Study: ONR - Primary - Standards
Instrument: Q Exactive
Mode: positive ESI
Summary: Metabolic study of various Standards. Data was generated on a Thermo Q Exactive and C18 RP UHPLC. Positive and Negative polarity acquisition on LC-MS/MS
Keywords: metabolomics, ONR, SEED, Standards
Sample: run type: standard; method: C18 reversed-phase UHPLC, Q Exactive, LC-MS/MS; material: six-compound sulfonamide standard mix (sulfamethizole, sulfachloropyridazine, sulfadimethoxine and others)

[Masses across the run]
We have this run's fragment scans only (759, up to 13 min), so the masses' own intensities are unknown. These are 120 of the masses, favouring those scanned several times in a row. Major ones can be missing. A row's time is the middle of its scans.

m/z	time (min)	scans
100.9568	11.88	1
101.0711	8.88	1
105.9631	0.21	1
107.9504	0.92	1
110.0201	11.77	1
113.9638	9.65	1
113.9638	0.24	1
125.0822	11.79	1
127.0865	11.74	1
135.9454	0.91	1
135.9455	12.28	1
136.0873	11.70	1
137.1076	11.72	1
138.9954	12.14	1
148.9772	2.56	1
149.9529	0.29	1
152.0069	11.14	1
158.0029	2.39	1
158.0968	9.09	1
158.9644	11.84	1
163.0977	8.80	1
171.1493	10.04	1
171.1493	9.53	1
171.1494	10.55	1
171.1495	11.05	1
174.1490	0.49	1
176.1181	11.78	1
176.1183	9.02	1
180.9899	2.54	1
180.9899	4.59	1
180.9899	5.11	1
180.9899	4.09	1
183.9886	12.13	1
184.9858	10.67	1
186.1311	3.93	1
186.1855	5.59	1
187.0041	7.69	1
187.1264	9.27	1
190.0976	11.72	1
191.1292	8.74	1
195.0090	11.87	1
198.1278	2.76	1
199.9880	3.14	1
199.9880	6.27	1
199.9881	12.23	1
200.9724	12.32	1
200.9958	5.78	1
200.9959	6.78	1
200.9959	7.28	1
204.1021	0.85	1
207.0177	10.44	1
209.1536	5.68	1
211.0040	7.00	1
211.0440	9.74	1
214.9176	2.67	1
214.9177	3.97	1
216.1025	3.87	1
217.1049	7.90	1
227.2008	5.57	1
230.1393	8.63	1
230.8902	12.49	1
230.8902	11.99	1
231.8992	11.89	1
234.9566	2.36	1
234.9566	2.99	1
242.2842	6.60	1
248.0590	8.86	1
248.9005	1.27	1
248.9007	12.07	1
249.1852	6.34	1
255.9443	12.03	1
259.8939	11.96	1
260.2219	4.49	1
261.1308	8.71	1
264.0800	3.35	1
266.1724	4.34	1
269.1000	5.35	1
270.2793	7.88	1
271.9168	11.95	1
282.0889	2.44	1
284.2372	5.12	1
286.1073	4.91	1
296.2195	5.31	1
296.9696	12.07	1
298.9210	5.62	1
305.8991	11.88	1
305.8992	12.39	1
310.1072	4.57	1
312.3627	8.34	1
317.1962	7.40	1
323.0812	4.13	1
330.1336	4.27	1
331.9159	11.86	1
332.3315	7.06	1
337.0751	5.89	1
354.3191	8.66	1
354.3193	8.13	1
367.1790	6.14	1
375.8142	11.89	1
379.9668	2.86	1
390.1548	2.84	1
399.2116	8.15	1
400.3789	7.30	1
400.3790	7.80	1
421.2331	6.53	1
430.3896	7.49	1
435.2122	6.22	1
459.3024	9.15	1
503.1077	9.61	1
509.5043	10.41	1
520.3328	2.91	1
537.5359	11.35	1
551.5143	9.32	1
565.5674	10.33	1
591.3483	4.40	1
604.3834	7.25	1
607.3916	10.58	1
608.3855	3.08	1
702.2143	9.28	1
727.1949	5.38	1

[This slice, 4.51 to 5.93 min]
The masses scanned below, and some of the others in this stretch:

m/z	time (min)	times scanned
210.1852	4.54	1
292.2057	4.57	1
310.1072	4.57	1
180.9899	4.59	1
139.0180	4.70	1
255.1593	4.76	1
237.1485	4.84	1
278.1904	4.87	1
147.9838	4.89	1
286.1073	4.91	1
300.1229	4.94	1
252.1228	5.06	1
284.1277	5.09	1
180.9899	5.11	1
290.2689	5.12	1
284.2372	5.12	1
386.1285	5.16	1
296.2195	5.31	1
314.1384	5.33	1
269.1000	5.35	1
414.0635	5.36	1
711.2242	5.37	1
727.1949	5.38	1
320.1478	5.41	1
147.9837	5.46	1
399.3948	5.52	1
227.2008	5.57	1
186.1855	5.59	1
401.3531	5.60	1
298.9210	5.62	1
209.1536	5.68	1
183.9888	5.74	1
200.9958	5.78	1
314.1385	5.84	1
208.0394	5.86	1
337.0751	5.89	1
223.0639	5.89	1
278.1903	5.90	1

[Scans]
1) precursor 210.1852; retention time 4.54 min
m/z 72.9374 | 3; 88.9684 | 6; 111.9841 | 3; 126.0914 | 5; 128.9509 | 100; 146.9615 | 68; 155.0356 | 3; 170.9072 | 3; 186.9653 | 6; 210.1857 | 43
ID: Likely inorganic or metal-containing ion. (p = 0.80)

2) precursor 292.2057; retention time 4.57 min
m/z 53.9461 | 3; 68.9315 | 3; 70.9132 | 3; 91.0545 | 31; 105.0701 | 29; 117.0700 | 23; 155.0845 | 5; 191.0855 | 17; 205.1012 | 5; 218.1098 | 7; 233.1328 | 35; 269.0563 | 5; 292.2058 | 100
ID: Composition C21H26N+; not identified further. (p = 1.00). Class: Dibenzocycloheptenes.
Peak assignments: 91.0545 = C7H7+ | 105.0701 = C8H9+ loss of C13H17N | 117.0700 = C9H9+ loss of C12H17N | 191.0855 = C15H11+ loss of C6H15N | 205.1012 = C16H13+ loss of C5H13N | 218.1098 = C17H14+• | 233.1328 = C18H17+ loss of C3H9N | 292.2058 = precursor

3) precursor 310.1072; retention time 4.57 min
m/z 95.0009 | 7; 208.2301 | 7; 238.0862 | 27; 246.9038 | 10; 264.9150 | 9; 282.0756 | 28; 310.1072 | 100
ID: Likely formula C18H15NO4 ([M+H]+, ion C18H16NO4+). (p = 0.76).
Possible structures for C18H15NO4 [M+H]+ (probability): 0.34 ethyl 4-(1,3-dioxo-4H-isoquinolin-2-yl)benzoate, CCOC(=O)c1ccc(N2C(=O)Cc3ccccc3C2=O)cc1 | 0.07 ethyl 2-(4-hydroxyphenyl)-4-oxoquinoline-1-carboxylate, CCOC(=O)n1c(-c2ccc(O)cc2)cc(=O)c2ccccc21 | 0.59 something else
Peak assignments: 95.0009 = C4HNO2+• | 238.0862 = C15H12NO2+ loss of C3H4O2 | 282.0756 = C16H12NO4+ loss of C2H4 | 310.1072 = precursor

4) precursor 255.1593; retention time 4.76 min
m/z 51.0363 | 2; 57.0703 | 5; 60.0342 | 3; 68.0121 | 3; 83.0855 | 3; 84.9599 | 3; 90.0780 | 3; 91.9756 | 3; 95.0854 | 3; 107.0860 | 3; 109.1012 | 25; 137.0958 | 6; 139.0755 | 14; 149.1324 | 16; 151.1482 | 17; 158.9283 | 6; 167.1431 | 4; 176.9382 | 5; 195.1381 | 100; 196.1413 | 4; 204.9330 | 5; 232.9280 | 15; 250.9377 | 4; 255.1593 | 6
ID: Likely formula C14H22O4 ([M+H]+, ion C14H23O4+). (p = 0.90).
Peak assignments: 57.0703 = C4H9+ loss of C10H14O4 | 109.1012 = C8H13+ loss of C6H10O4 | 137.0958 = C9H13O+ loss of C5H10O3 | 139.0755 = C8H11O2+ loss of C6H12O2 | 149.1324 = C11H17+ loss of C3H6O4 | 151.1482 = C11H19+ loss of C3H4O4 | 195.1381 = C12H19O2+ loss of C2H4O2 | 255.1593 = precursor

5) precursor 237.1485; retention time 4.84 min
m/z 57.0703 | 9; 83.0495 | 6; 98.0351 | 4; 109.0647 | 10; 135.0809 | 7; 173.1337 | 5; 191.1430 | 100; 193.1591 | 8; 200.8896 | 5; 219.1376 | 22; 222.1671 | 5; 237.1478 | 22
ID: Likely formula C14H20O3 ([M+H]+, ion C14H21O3+). (p = 0.93).
Peak assignments: 57.0703 = C4H9+ loss of C10H12O3 | 83.0495 = C5H7O+ loss of C9H14O2 | 109.0647 = C7H9O+ loss of C7H12O2 | 135.0809 = C9H11O+ loss of C5H10O2 | 191.1430 = C13H19O+ loss of CH2O2 | 193.1591 = C13H21O+ loss of CO2 | 219.1376 = C14H19O2+ loss of H2O | 237.1478 = precursor

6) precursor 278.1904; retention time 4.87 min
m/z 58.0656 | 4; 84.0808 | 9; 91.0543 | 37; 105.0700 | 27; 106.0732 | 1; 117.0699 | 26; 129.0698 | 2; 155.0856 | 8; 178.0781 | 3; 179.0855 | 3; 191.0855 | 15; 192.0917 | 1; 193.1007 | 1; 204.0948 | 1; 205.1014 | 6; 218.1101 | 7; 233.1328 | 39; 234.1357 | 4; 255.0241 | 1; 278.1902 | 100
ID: Neutral formula C20H23N ([M+H]+); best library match Amitriptyline, SMILES CN(C)CCC=C1c2ccccc2CCc2ccccc21. (Benzenoids > Dibenzocycloheptenes).
Peak assignments: 58.0656 = C3H8N+ dimethyliminium | 84.0808 = C5H10N+ loss of C15H14 | 91.0543 = C7H7+ benzyl/tropylium | 105.0700 = C8H9+ loss of C12H15N | 117.0699 = C9H9+ loss of C11H15N | 129.0698 = C10H9+ loss of C10H15N | 155.0856 = C12H11+ loss of C8H13N | 179.0855 = C14H11+ loss of C6H13N | 191.0855 = C15H11+ loss of C5H13N | 193.1007 = C15H13+ loss of C5H11N | 205.1014 = C16H13+ (piece *C=C1c2ccccc2CCc2ccccc21) | 218.1101 = C17H14+• | 233.1328 = C18H17+ loss of C2H7N | 278.1902 = precursor

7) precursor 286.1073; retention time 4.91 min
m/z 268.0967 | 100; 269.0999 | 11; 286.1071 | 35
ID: Likely Coumarin 343, O=C(O)c1cc2cc3c4c(c2oc1=O)CCCN4CCC3 (C16H15NO4, [M+H]+). (p = 0.76). Class: Coumarins and derivatives.
Possible structures for C16H15NO4 [M+H]+ (probability): 0.76 Coumarin 343, O=C(O)c1cc2cc3c4c(c2oc1=O)CCCN4CCC3 | 0.24 something else
Peak assignments: 268.0967 = C16H14NO3+ loss of H2O | 286.1071 = precursor

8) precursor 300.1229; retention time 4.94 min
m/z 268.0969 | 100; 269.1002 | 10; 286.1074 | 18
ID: Likely formula C17H17NO4 ([M+H]+, ion C17H18NO4+). (p = 0.99). Class: Coumarins and derivatives.
Possible structures for C17H17NO4 [M+H]+ (probability): 0.20 COC(=O)c1cc2cc3c4c(c2oc1=O)CCCN4CCC3 (in silico) | 0.80 something else
Peak assignments: 268.0969 = C16H14NO3+ loss of CH4O | 286.1074 = C16H16NO4+ loss of CH2

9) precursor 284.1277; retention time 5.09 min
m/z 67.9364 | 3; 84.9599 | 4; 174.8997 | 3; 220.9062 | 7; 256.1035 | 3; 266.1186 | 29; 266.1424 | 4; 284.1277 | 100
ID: Ion formula probably C17H18NO3+. (p = 0.58).
Possible structures for C17H17NO3 [M+H]+ (probability): 0.42 Coumarin 334, CC(=O)c1cc2cc3c4c(c2oc1=O)CCCN4CCC3 | 0.58 something else
Peak assignments: 266.1186 = C17H16NO2+ loss of H2O | 284.1277 = precursor

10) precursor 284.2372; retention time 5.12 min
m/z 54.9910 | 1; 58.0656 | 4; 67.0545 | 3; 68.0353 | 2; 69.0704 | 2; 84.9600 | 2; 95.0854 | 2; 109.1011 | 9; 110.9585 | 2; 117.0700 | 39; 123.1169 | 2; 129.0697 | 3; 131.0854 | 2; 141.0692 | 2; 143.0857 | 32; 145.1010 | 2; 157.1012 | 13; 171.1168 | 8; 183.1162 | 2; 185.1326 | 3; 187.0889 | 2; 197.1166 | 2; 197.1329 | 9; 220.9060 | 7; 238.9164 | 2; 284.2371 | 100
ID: Composition C20H30N+; not identified further. (p = 1.00).
Peak assignments: 58.0656 = C3H8N+ | 67.0545 = C5H7+ | 69.0704 = C5H9+ | 95.0854 = C7H11+ loss of C13H19N | 109.1011 = C8H13+ loss of C12H17N | 117.0700 = C9H9+ loss of C11H21N | 123.1169 = C9H15+ loss of C11H15N | 129.0697 = C10H9+ loss of C10H21N | 131.0854 = C10H11+ loss of C10H19N | 141.0692 = C11H9+ loss of C9H21N | 143.0857 = C11H11+ loss of C9H19N | 145.1010 = C11H13+ loss of C9H17N | 157.1012 = C12H13+ loss of C8H17N | 171.1168 = C13H15+ loss of C7H15N | 183.1162 = C14H15+ loss of C6H15N | 185.1326 = C14H17+ loss of C6H13N | 197.1329 = C15H17+ loss of C5H13N | 284.2371 = precursor

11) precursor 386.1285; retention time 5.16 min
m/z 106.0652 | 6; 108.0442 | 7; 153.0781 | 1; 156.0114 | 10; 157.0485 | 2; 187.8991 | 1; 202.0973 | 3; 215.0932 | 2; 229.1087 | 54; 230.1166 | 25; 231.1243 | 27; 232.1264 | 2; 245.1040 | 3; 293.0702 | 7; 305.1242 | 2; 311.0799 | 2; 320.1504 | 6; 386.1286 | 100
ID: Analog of Sulfapyrazole (Cc1cc(NS(=O)(=O)c2ccc(N)cc2)n(-c2ccccc2)n1); mass difference +57.0215, +C2H3NO. (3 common, 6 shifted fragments) Likely C18H19N5O3S, observed as [M+H]+. Treat the relationship as a lead only.
Peak assignments: 106.0652 = C7H8N+ | 108.0442 = C6H6NO+ | 156.0114 = C6H6NO2S+ | 202.0973 = C11H12N3O+ loss of C7H8N2O2S | 215.0932 = C11H11N4O+ loss of C7H9NO2S | 229.1087 = C12H13N4O+ loss of C6H7NO2S | 231.1243 = C12H15N4O+ loss of C6H5NO2S | 293.0702 = C12H13N4O3S+ loss of C6H7N | 386.1286 = precursor

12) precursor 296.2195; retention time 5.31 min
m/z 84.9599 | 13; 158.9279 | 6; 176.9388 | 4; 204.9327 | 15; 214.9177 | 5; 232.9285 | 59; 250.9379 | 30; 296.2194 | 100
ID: Likely inorganic or metal-containing ion. (p = 0.80)

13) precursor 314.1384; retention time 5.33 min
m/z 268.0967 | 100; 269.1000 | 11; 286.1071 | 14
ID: Likely Coumarin 314, CCOC(=O)c1cc2cc3c4c(c2oc1=O)CCCN4CCC3 (C18H19NO4, [M+H]+). (p = 0.89). Class: Coumarins and derivatives.
Possible structures for C18H19NO4 [M+H]+ (probability): 0.89 Coumarin 314, CCOC(=O)c1cc2cc3c4c(c2oc1=O)CCCN4CCC3 | 0.11 something else
Peak assignments: 268.0967 = C16H14NO3+ loss of C2H6O | 286.1071 = C16H16NO4+ loss of C2H4

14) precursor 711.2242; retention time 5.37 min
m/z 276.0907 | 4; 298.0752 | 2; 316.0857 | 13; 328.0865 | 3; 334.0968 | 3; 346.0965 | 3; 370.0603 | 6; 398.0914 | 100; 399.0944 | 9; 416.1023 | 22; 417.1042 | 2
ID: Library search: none. Ranked ion formulas (unconfirmed): C31H39N2O17+, score 0.12.

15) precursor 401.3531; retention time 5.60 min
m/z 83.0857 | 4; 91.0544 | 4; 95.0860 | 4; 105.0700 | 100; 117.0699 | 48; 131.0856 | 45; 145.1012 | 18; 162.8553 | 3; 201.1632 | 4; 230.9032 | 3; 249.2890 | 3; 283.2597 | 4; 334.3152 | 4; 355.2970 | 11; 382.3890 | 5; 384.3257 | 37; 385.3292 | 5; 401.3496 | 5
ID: Composition C26H45N2O+; not identified further. (p = 1.00).
Peak assignments: 95.0860 = C7H11+ | 105.0700 = C8H9+ | 117.0699 = C9H9+ | 131.0856 = C10H11+ | 145.1012 = C11H13+ | 201.1632 = C15H21+ | 384.3257 = C26H42NO+ loss of NH3 | 401.3496 = precursor

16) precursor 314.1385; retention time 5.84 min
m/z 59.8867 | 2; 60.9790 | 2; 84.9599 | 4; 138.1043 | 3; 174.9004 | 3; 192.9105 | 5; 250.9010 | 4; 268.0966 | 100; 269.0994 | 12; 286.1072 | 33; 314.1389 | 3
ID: Best structure, with high confidence: Coumarin 314, CCOC(=O)c1cc2cc3c4c(c2oc1=O)CCCN4CCC3 (C18H19NO4, [M+H]+). (p = 0.92).
Possible structures for C18H19NO4 [M+H]+ (probability): 0.92 Coumarin 314, CCOC(=O)c1cc2cc3c4c(c2oc1=O)CCCN4CCC3 | 0.08 something else
Peak assignments: 268.0966 = C16H14NO3+ loss of C2H6O | 286.1072 = C16H16NO4+ loss of C2H4 | 314.1389 = precursor

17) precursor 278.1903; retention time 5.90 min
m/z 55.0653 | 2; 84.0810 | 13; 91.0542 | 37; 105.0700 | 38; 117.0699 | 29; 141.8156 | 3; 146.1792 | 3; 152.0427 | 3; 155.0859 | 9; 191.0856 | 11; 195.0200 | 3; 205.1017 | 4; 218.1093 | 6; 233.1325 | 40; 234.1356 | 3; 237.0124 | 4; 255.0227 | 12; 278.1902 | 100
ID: Composition C20H24N+; not identified further. (p = 1.00).
Peak assignments: 84.0810 = C5H10N+ loss of C15H14 | 91.0542 = C7H7+ loss of C13H17N | 105.0700 = C8H9+ loss of C12H15N | 117.0699 = C9H9+ loss of C11H15N | 155.0859 = C12H11+ loss of C8H13N | 191.0856 = C15H11+ loss of C5H13N | 205.1017 = C16H13+ loss of C4H11N | 218.1093 = C17H14+• | 233.1325 = C18H17+ loss of C2H7N | 278.1902 = precursor

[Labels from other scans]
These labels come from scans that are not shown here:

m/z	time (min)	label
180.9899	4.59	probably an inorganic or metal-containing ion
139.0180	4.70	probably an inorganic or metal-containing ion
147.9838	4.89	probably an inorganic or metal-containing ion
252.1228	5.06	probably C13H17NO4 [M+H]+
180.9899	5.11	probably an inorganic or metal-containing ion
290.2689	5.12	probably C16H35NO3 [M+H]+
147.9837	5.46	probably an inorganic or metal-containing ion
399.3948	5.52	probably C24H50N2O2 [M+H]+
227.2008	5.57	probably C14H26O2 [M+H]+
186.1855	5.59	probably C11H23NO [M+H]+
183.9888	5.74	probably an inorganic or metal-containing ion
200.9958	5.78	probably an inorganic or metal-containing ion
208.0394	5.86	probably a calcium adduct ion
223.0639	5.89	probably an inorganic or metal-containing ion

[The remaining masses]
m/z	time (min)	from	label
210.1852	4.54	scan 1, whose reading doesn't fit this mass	unassigned
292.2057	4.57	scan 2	C21H26N+
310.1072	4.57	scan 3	probably C18H15NO4 [M+H]+
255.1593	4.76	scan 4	probably C14H22O4 [M+H]+
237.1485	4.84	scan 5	probably C14H20O3 [M+H]+
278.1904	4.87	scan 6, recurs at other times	putatively Amitriptyline, C20H23N [M+H]+ (perhaps background, or a peak's tail)
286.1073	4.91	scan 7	likely Coumarin 343, C16H15NO4 [M+H]+, usually a lab contaminant
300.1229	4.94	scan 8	probably C17H17NO4 [M+H]+
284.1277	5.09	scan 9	tentatively C17H18NO3+
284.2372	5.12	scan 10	C20H30N+
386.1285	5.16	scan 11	probably C18H19N5O3S [M+H]+
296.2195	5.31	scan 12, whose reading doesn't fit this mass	unassigned
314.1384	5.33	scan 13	likely Coumarin 314, C18H19NO4 [M+H]+, usually a lab contaminant
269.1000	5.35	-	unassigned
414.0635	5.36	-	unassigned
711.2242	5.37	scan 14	unassigned
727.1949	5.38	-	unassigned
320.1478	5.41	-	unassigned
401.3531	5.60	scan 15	C26H45N2O+
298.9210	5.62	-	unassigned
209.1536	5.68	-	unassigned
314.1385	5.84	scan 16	Coumarin 314, C18H19NO4 [M+H]+, usually a lab contaminant
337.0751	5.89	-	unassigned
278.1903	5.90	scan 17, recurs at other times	C20H24N+ (perhaps background, or a peak's tail)